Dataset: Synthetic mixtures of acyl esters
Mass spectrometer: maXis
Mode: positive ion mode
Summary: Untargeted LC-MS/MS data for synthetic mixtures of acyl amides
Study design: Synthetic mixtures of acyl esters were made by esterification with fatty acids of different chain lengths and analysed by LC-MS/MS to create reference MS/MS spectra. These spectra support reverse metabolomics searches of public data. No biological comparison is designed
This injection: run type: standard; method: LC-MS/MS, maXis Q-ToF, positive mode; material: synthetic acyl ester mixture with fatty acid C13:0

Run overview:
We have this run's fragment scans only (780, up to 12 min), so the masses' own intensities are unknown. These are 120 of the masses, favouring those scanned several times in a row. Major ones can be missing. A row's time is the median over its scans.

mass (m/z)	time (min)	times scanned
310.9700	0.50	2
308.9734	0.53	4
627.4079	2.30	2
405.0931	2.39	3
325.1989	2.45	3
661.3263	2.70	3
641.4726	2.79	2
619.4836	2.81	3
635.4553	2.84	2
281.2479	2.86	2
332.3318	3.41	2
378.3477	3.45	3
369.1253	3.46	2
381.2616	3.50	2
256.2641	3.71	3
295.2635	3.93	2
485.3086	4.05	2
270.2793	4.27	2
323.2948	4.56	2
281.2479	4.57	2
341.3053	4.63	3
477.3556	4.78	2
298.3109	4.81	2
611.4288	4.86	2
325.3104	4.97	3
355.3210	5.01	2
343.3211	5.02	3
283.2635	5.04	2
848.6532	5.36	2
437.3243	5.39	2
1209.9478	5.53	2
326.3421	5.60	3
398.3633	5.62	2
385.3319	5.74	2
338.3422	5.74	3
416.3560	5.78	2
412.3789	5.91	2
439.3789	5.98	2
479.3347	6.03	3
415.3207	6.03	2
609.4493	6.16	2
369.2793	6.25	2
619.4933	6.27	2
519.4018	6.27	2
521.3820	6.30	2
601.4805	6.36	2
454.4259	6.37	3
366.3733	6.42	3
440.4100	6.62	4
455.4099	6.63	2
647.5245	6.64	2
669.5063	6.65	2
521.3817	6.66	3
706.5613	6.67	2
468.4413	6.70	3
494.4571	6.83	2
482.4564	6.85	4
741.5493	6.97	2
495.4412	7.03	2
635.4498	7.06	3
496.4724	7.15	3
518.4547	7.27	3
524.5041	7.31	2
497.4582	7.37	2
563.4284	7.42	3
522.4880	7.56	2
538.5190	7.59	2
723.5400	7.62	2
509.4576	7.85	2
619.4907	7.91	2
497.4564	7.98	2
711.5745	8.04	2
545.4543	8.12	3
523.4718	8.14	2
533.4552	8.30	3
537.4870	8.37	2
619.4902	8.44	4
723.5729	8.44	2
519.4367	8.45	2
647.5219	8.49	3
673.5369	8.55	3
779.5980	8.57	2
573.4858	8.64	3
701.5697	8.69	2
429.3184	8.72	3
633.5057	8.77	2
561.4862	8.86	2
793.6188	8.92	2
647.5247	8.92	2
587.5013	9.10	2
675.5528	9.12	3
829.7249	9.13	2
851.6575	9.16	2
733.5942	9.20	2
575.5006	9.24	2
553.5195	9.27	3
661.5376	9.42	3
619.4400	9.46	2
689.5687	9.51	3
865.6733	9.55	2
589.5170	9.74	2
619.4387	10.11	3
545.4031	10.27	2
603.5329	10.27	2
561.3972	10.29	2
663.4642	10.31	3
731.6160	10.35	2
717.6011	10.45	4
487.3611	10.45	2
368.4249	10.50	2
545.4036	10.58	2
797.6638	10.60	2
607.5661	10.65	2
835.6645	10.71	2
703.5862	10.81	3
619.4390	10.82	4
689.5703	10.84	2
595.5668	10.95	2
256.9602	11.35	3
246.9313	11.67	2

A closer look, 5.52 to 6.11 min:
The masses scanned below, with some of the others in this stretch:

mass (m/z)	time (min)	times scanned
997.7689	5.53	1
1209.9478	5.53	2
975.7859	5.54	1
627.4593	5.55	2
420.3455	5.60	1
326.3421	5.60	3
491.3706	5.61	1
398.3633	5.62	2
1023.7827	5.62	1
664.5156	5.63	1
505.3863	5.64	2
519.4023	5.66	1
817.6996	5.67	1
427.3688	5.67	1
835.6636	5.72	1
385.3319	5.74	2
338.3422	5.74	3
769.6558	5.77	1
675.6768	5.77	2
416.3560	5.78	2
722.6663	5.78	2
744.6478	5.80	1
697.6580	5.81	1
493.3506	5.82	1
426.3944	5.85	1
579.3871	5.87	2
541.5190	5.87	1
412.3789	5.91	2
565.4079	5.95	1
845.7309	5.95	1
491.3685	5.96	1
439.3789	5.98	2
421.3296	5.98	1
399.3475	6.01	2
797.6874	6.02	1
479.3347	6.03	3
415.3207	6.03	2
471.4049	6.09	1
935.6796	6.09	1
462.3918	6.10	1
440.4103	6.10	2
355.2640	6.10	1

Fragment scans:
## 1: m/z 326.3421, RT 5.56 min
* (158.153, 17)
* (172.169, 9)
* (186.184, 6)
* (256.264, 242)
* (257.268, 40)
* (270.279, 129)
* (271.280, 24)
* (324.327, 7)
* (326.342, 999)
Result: Likely formula C21H43NO ([M+H]+, ion C21H44NO+). Estimated probability 0.94.
Assigned peaks: 326.342 = C21H44NO+ precursor | 270.279 = C17H36NO+ | 256.264 = C16H34NO+ | 158.153 = C9H20NO+
Possible structures for C21H43NO [M+H]+ (probability): amylamine-C16:0, CCCCCCCCCCCCCCCC(=O)NCCCCC, p=0.16 | N-(3-methylbutyl)hexadecanamide, CCCCCCCCCCCCCCCC(=O)NCCC(C)C, p=0.10 | CCCCCCCCCCCCCCCC(=O)NCC(C)CC (in silico), p=0.06 | not listed, p=0.68

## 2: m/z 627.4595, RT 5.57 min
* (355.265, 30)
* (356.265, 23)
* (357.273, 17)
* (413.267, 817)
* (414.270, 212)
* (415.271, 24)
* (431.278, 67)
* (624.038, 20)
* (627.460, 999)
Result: Tentative composition C37H64NaO6+. This ion alone may not settle the call. Estimated probability 0.71.
Assigned peaks: 627.460 = C37H64NaO6+ precursor | 413.267 = C24H38NaO4+

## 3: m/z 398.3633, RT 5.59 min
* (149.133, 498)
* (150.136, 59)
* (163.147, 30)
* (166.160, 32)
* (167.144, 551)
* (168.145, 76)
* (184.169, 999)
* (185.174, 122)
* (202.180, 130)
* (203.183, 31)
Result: Tentatively [(3R)-1-amino-1-oxotetradecan-3-yl] decanoate, CCCCCCCCCCCC(CC(N)=O)OC(=O)CCCCCCCCC or a related isomer (C24H47NO3, [M+H]+). Estimated probability 0.51.
Assigned peaks: 202.180 = C11H24NO2+ | 184.169 = C11H22NO+ | 167.144 = C11H19O+ | 149.133 = C11H17+

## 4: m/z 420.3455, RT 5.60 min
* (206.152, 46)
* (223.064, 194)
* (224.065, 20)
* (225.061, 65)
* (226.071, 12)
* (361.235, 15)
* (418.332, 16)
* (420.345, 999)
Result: Comes out with scan 3, and together they fit one molecule, C24H47NO3, as [M+H]+ there and [M+Na]+ here. That would make the ion C24H47NNaO3+.

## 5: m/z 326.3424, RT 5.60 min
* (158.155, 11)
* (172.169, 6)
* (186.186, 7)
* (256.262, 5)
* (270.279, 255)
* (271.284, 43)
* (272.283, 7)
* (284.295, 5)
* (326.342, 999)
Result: Tentatively N-butylheptadecanamide, CCCCCCCCCCCCCCCCC(=O)NCCCC or a related isomer (C21H43NO, [M+H]+). Estimated probability 0.52.
Assigned peaks: 326.342 = C21H44NO+ precursor | 270.279 = C17H36NO+
Possible structures for C21H43NO [M+H]+ (probability): N-butylheptadecanamide, CCCCCCCCCCCCCCCCC(=O)NCCCC, p=0.19 | N-butyl-N-methylhexadecanamide, CCCCCCCCCCCCCCCC(=O)N(C)CCCC, p=0.05 | not listed, p=0.76

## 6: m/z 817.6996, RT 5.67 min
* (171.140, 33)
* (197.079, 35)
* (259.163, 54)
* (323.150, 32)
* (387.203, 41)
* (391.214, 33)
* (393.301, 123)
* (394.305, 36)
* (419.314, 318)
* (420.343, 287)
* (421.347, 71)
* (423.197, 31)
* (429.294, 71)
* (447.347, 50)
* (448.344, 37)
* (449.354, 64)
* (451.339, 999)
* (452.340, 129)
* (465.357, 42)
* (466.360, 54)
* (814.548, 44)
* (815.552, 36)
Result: Comes out with scan 3, and the two masses fit one molecule, C24H47NO3, as [M+H]+ there and [2M+Na]+ here. That would make the ion C48H94N2NaO6+.
Assigned peaks: 465.357 = C28H49O5+ | 451.339 = C25H48NaO5+ | 447.347 = C28H47O4+ | 429.294 = C20H42N2NaO6+ | 419.314 = C24H44NaO4+ | 259.163 = C10H24N2NaO4+

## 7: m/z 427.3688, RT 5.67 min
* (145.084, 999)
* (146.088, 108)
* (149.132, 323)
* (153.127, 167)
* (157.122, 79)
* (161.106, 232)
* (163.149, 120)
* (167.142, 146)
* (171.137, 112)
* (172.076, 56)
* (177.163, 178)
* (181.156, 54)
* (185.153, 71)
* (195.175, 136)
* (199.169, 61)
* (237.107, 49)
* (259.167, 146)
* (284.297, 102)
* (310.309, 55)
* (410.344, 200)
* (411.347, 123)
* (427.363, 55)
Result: Low-mass fragments fit 157.122 C9H17O2+, 153.127 C10H17O+, 149.132 C11H17+.

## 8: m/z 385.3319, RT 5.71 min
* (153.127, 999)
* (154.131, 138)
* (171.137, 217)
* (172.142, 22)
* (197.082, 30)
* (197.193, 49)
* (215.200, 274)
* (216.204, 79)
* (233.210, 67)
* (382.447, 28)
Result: 2-hydroxy myristic acid-C9:0, CCCCCCCCCCCC(CC(=O)O)OC(=O)CCCCCCCC or a close isomer (C23H44O4, [M+H]+). Estimated probability 0.95. Likely class: Fatty Acyls.
Assigned peaks: 233.210 = C13H29O3+ | 215.200 = C13H27O2+ | 171.137 = C10H19O2+ | 153.127 = C10H17O+

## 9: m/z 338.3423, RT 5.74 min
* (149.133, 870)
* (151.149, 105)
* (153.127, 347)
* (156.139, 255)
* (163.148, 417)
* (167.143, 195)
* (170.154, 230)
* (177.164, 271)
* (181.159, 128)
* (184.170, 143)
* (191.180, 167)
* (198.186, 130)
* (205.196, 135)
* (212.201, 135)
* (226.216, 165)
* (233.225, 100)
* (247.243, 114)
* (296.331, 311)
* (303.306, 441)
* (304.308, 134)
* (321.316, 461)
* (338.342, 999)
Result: Likely formula C22H43NO ([M+H]+, ion C22H44NO+). Estimated probability 0.99.
Assigned peaks: 338.342 = C22H44NO+ precursor | 321.316 = C22H41O+ | 296.331 = C20H42N+ | 226.216 = C14H28NO+ | 212.201 = C13H26NO+ | 198.186 = C12H24NO+ | 184.170 = C11H22NO+ | 181.159 = C12H21O+ | 177.164 = C13H21+ | 170.154 = C10H20NO+ | 167.143 = C11H19O+ | 163.148 = C12H19+ | 156.139 = C9H18NO+ | 153.127 = C10H17O+ | 151.149 = C11H19+ | 149.133 = C11H17+

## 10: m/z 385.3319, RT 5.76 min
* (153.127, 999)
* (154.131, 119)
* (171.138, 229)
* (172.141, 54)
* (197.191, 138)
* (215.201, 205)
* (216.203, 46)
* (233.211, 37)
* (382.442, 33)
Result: 2-hydroxy myristic acid-C9:0, CCCCCCCCCCCC(CC(=O)O)OC(=O)CCCCCCCC or a close isomer (C23H44O4, [M+H]+). Estimated probability 0.95.
Assigned peaks: 215.201 = C13H27O2+ | 197.191 = C13H25O+ | 171.138 = C10H19O2+ | 153.127 = C10H17O+

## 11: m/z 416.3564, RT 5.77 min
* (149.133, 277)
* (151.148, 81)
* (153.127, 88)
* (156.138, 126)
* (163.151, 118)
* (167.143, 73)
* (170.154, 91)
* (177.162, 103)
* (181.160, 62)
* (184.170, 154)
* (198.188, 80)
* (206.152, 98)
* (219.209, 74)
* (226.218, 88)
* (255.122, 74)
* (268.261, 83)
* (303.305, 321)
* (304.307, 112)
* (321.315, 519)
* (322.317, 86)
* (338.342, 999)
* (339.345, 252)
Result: Low-mass fragments fit 170.154 C10H20NO+, 156.138 C9H18NO+, 153.127 C10H17O+, 151.148 C11H19+. Candidate ion formulas, none certain: C24H50NO2S+ 0.09.

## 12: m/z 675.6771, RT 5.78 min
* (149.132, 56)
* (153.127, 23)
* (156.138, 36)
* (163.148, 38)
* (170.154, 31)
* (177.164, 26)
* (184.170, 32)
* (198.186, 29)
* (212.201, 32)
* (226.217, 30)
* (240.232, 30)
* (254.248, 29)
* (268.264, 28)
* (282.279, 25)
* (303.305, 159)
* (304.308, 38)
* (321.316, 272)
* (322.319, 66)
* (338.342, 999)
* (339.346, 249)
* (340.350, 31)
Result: Comes out with scan 9, and the two masses fit one molecule, C22H43NO, as [M+H]+ there and [2M+H]+ here. So this ion is probably C44H87N2O2+.
Assigned peaks: 338.342 = C22H44NO+ | 321.316 = C22H41O+ | 303.305 = C22H39+ | 149.132 = C11H17+

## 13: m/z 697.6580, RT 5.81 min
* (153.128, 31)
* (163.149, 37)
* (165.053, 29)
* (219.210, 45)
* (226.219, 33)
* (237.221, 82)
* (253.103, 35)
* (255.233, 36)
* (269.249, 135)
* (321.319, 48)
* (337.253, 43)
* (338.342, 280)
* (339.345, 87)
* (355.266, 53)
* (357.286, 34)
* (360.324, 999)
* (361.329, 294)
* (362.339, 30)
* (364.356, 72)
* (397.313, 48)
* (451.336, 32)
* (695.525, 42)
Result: Elutes with scan 9, and together they fit one molecule, C22H43NO, as [M+H]+ there and [2M+Na]+ here. So this ion is probably C44H86N2NaO2+.
Assigned peaks: 364.356 = C24H46NO+ | 360.324 = C22H43NNaO+ | 338.342 = C22H44NO+ | 237.221 = C16H29O+ | 219.210 = C16H27+

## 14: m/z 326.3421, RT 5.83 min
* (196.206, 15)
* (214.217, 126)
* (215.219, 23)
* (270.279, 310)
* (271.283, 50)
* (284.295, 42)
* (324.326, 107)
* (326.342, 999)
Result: Likely formula C21H43NO ([M+H]+, ion C21H44NO+). Estimated probability 0.98. Likely class: Fatty Acyls.
Assigned peaks: 326.342 = C21H44NO+ precursor | 284.295 = C18H38NO+ | 270.279 = C17H36NO+ | 214.217 = C13H28NO+ | 196.206 = C13H26N+

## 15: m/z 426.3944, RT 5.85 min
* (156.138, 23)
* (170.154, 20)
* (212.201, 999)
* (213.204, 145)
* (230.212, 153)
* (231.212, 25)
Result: Likely formula C26H51NO3 ([M+H]+, ion C26H52NO3+). Estimated probability 0.94. Likely class: Fatty Acyls.
Assigned peaks: 212.201 = C13H26NO+
Possible structures for C26H51NO3 [M+H]+ (probability): CCCCCCCCCCCCC(=O)OC(CCCCCCCCCC)CC(N)=O (in silico), p=0.12 | not listed, p=0.88

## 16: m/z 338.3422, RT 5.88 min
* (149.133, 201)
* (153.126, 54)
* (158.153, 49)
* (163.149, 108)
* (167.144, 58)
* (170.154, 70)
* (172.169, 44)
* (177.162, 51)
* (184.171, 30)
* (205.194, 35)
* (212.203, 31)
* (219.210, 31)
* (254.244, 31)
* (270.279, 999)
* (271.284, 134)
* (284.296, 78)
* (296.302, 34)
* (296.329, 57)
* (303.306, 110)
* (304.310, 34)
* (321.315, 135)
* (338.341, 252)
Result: Tentatively amylamine-C17:1, CCCCCCC=CCCCCCCCCC(=O)NCCCCC or a related isomer (C22H43NO, [M+H]+). Estimated probability 0.52.
Assigned peaks: 338.341 = C22H44NO+ precursor | 321.315 = C22H41O+ | 270.279 = C17H36NO+ | 172.169 = C10H22NO+ | 170.154 = C10H20NO+ | 163.149 = C12H19+ | 158.153 = C9H20NO+

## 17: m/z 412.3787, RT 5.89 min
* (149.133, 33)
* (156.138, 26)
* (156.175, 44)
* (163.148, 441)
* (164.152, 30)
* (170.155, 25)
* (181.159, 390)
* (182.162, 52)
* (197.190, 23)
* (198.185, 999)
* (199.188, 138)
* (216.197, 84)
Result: Tentatively 12-(tridecanoylamino)dodecanoic acid, CCCCCCCCCCCCC(=O)NCCCCCCCCCCCC(=O)O or a related isomer (C25H49NO3, [M+H]+). Estimated probability 0.50.
Assigned peaks: 198.185 = C12H24NO+ | 181.159 = C12H21O+ | 163.148 = C12H19+ | 156.175 = C10H22N+
Possible structures for C25H49NO3 [M+H]+ (probability): 12-(tridecanoylamino)dodecanoic acid, CCCCCCCCCCCCC(=O)NCCCCCCCCCCCC(=O)O, p=0.28 | CCCCCCCCCCCCC(=O)OC(CCCCCCCCC)CC(N)=O (in silico), p=0.08 | not listed, p=0.64

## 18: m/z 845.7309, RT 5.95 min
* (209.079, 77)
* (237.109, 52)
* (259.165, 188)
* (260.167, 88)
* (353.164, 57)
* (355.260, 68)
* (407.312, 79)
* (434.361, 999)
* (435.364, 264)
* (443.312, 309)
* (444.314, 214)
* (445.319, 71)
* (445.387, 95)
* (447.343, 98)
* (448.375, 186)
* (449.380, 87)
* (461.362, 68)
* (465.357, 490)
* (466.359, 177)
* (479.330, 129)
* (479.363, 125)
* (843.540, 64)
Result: Comes out with scan 17, and together they fit one molecule, C25H49NO3, as [M+H]+ there and [2M+Na]+ here. The ion is then C50H98N2NaO6+.
Assigned peaks: 465.357 = C28H49O5+ | 461.362 = C29H49O4+ | 448.375 = C26H51NNaO3+ | 447.343 = C23H47N2O6+ | 434.361 = C25H49NNaO3+ | 259.165 = C12H23N2O4+ | 209.079 = C9H14NaO4+

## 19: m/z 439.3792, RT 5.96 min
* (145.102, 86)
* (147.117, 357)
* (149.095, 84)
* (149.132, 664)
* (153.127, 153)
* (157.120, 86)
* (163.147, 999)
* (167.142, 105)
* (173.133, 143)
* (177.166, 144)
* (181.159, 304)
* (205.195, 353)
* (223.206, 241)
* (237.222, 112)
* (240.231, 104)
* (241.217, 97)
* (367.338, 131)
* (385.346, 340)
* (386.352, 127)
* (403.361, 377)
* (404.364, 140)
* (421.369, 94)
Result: Likely formula C27H50O4 ([M+H]+, ion C27H51O4+). Estimated probability 0.96. Likely class: Fatty Acyls.
Assigned peaks: 385.346 = C27H45O+ | 241.217 = C15H29O2+ | 237.222 = C16H29O+ | 223.206 = C15H27O+ | 205.195 = C15H25+ | 181.159 = C12H21O+ | 173.133 = C13H17+ | 167.142 = C11H19O+ | 163.147 = C12H19+ | 153.127 = C10H17O+ | 149.132 = C11H17+ | 149.095 = C10H13O+ | 147.117 = C11H15+
Possible structures for C27H50O4 [M+H]+ (probability): C=CCCCCCCCCCC(=O)OCCCCCCCCCCCCCCC(=O)O, p=0.18 | 3-undec-10-enoyloxyhexadecanoic acid, C=CCCCCCCCCC(=O)OC(CCCCCCCCCCCCC)CC(=O)O, p=0.04 | C=CCCCCCCCCCC(=O)OC(CCCCCCCCCCCC)CC(=O)O (in silico), p=0.03 | not listed, p=0.75

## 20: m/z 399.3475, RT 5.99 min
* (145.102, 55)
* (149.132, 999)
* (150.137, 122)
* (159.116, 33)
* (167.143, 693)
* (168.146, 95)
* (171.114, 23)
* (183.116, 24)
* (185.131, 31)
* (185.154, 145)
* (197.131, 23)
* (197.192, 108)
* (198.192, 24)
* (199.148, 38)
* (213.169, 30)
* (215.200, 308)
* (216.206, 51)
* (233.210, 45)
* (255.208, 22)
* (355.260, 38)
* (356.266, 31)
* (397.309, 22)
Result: [M+H]+ of C24H46O4; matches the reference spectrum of CCCCCCCCCCCCC(=O)OC(CCCCCCCC)CC(=O)O. The spectrum does not place double bonds or branches.
Assigned peaks: 215.200 = C13H27O2+ | 199.148 = C15H19+ | 185.154 = C11H21O2+ | 167.143 = C11H19O+ | 159.116 = C12H15+ | 149.132 = C11H17+ | 145.102 = C11H13+

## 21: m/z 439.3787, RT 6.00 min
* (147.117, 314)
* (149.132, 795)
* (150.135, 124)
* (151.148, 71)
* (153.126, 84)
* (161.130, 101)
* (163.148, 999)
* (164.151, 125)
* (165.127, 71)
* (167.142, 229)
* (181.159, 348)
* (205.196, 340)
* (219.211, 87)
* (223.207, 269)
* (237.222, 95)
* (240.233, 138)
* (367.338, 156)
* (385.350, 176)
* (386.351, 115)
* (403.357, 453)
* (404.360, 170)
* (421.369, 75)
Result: Likely formula C27H50O4 ([M+H]+, ion C27H51O4+). Estimated probability 0.98.
Assigned peaks: 403.357 = C27H47O2+ | 237.222 = C16H29O+ | 219.211 = C16H27+ | 181.159 = C12H21O+ | 167.142 = C11H19O+ | 165.127 = C11H17O+ | 163.148 = C12H19+ | 151.148 = C11H19+ | 149.132 = C11H17+ | 147.117 = C11H15+
Possible structures for C27H50O4 [M+H]+ (probability): C=CCCCCCCCCCC(=O)OCCCCCCCCCCCCCCC(=O)O, p=0.18 | 3-undec-10-enoyloxyhexadecanoic acid, C=CCCCCCCCCC(=O)OC(CCCCCCCCCCCCC)CC(=O)O, p=0.04 | C=CCCCCCCCCCC(=O)OC(CCCCCCCCCCCC)CC(=O)O (in silico), p=0.03 | not listed, p=0.75

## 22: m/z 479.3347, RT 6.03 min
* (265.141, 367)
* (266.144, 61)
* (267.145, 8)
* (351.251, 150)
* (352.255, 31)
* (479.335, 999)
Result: Likely formula C26H48O6 ([M+Na]+, ion C26H48NaO6+). Estimated probability 0.91.
Assigned peaks: 479.335 = C26H48NaO6+ precursor | 351.251 = C19H36NaO4+ | 265.141 = C13H22NaO4+

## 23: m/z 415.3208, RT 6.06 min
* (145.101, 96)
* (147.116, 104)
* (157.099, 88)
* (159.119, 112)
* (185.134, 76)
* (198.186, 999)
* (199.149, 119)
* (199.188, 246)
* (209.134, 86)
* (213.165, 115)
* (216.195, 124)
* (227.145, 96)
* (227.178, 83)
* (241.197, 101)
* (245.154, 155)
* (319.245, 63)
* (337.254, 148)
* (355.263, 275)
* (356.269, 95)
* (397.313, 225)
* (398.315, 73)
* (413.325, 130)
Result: Composition C27H43O3+; not identified further. A better scan would help confirm this. Much of the strong signal is not assigned to this ion.

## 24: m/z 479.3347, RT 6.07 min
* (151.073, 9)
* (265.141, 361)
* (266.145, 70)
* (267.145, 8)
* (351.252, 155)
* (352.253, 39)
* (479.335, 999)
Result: Likely formula C26H48O6 ([M+Na]+, ion C26H48NaO6+). Estimated probability 0.91.
Assigned peaks: 479.335 = C26H48NaO6+ precursor | 265.141 = C13H22NaO4+

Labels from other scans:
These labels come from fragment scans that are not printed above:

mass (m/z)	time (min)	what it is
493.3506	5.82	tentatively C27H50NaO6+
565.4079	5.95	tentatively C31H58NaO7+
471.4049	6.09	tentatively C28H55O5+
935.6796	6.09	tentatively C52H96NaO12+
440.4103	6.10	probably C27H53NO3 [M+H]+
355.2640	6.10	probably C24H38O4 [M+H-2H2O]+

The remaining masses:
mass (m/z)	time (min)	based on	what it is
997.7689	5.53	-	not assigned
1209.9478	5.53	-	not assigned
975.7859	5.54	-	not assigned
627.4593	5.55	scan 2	tentatively C37H64NaO6+
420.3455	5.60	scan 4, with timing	probably [M+Na]+ of the molecule that gives 398.3633 (C24H47NO3)
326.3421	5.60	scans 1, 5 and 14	tentatively N-butylheptadecanamide or an isomer, C21H43NO [M+H]+
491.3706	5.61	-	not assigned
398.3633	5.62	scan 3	tentatively [(3R)-1-amino-1-oxotetradecan-3-yl] decanoate or an isomer, C24H47NO3 [M+H]+
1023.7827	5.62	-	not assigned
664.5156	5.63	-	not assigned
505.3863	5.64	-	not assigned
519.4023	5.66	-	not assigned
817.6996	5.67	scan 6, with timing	probably [2M+Na]+ of the molecule that gives 398.3633 (C24H47NO3)
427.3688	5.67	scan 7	not assigned
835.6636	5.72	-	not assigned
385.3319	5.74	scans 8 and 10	2-hydroxy myristic acid-C9:0 or an isomer, C23H44O4 [M+H]+
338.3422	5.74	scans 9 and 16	tentatively amylamine-C17:1 or an isomer, C22H43NO [M+H]+, usually a lab contaminant
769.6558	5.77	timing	probably [2M+H]+ of the molecule that gives 385.3319 (2-hydroxy myristic acid-C9:0 or an isomer)
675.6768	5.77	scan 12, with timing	probably [2M+H]+ of the molecule that gives 338.3422 (tentatively amylamine-C17:1 or an isomer), usually a lab contaminant
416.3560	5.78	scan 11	not assigned
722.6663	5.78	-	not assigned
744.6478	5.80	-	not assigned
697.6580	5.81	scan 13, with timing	probably [2M+Na]+ of the molecule that gives 338.3422 (tentatively amylamine-C17:1 or an isomer), usually a lab contaminant
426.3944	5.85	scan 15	probably C26H51NO3 [M+H]+
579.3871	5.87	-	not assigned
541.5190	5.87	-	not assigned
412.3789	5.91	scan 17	tentatively 12-(tridecanoylamino)dodecanoic acid or an isomer, C25H49NO3 [M+H]+
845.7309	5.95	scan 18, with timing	probably [2M+Na]+ of the molecule that gives 412.3789 (tentatively 12-(tridecanoylamino)dodecanoic acid or an isomer)
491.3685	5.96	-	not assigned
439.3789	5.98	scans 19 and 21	probably C27H50O4 [M+H]+
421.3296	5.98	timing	probably [M+Na]+ of the molecule that gives 399.3475 (putatively CCCCCCCCCCCCC(=O)OC(CCCCCCCC)CC(=O)O or an isomer)
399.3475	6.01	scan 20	putatively CCCCCCCCCCCCC(=O)OC(CCCCCCCC)CC(=O)O or an isomer, C24H46O4 [M+H]+
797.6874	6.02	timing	probably [2M+H]+ of the molecule that gives 399.3475 (putatively CCCCCCCCCCCCC(=O)OC(CCCCCCCC)CC(=O)O or an isomer)
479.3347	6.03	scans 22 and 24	probably C26H48O6 [M+Na]+
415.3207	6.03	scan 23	probably C27H43O3+ (the spectrum may be mixed)
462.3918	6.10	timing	probably [M+Na]+ of the molecule that gives 440.4103 (C27H53NO3)

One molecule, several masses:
- At 5.62 min, 3 masses probably come from one molecule, tentatively [(3R)-1-amino-1-oxotetradecan-3-yl] decanoate or an isomer (C24H47NO3): 398.3633 [M+H]+, 420.3455 [M+Na]+ and 817.6996 [2M+Na]+.
- At 5.74 min, 2 masses probably come from one molecule, 2-hydroxy myristic acid-C9:0 or an isomer (C23H44O4): 385.3319 [M+H]+ and 769.6558 [2M+H]+.
- At 5.74 min, 3 masses probably come from one molecule, tentatively amylamine-C17:1 or an isomer (C22H43NO), usually a lab contaminant: 338.3422 [M+H]+, 675.6768 [2M+H]+ and 697.6580 [2M+Na]+.
- At 5.91 min, 2 masses probably come from one molecule, tentatively 12-(tridecanoylamino)dodecanoic acid or an isomer (C25H49NO3): 412.3789 [M+H]+ and 845.7309 [2M+Na]+.
- At 6.01 min, 3 masses probably come from one molecule, putatively CCCCCCCCCCCCC(=O)OC(CCCCCCCC)CC(=O)O or an isomer (C24H46O4): 399.3475 [M+H]+, 421.3296 [M+Na]+ and 797.6874 [2M+H]+.
- At 6.10 min, 2 masses probably come from one molecule, C27H53NO3: 440.4103 [M+H]+ and 462.3918 [M+Na]+.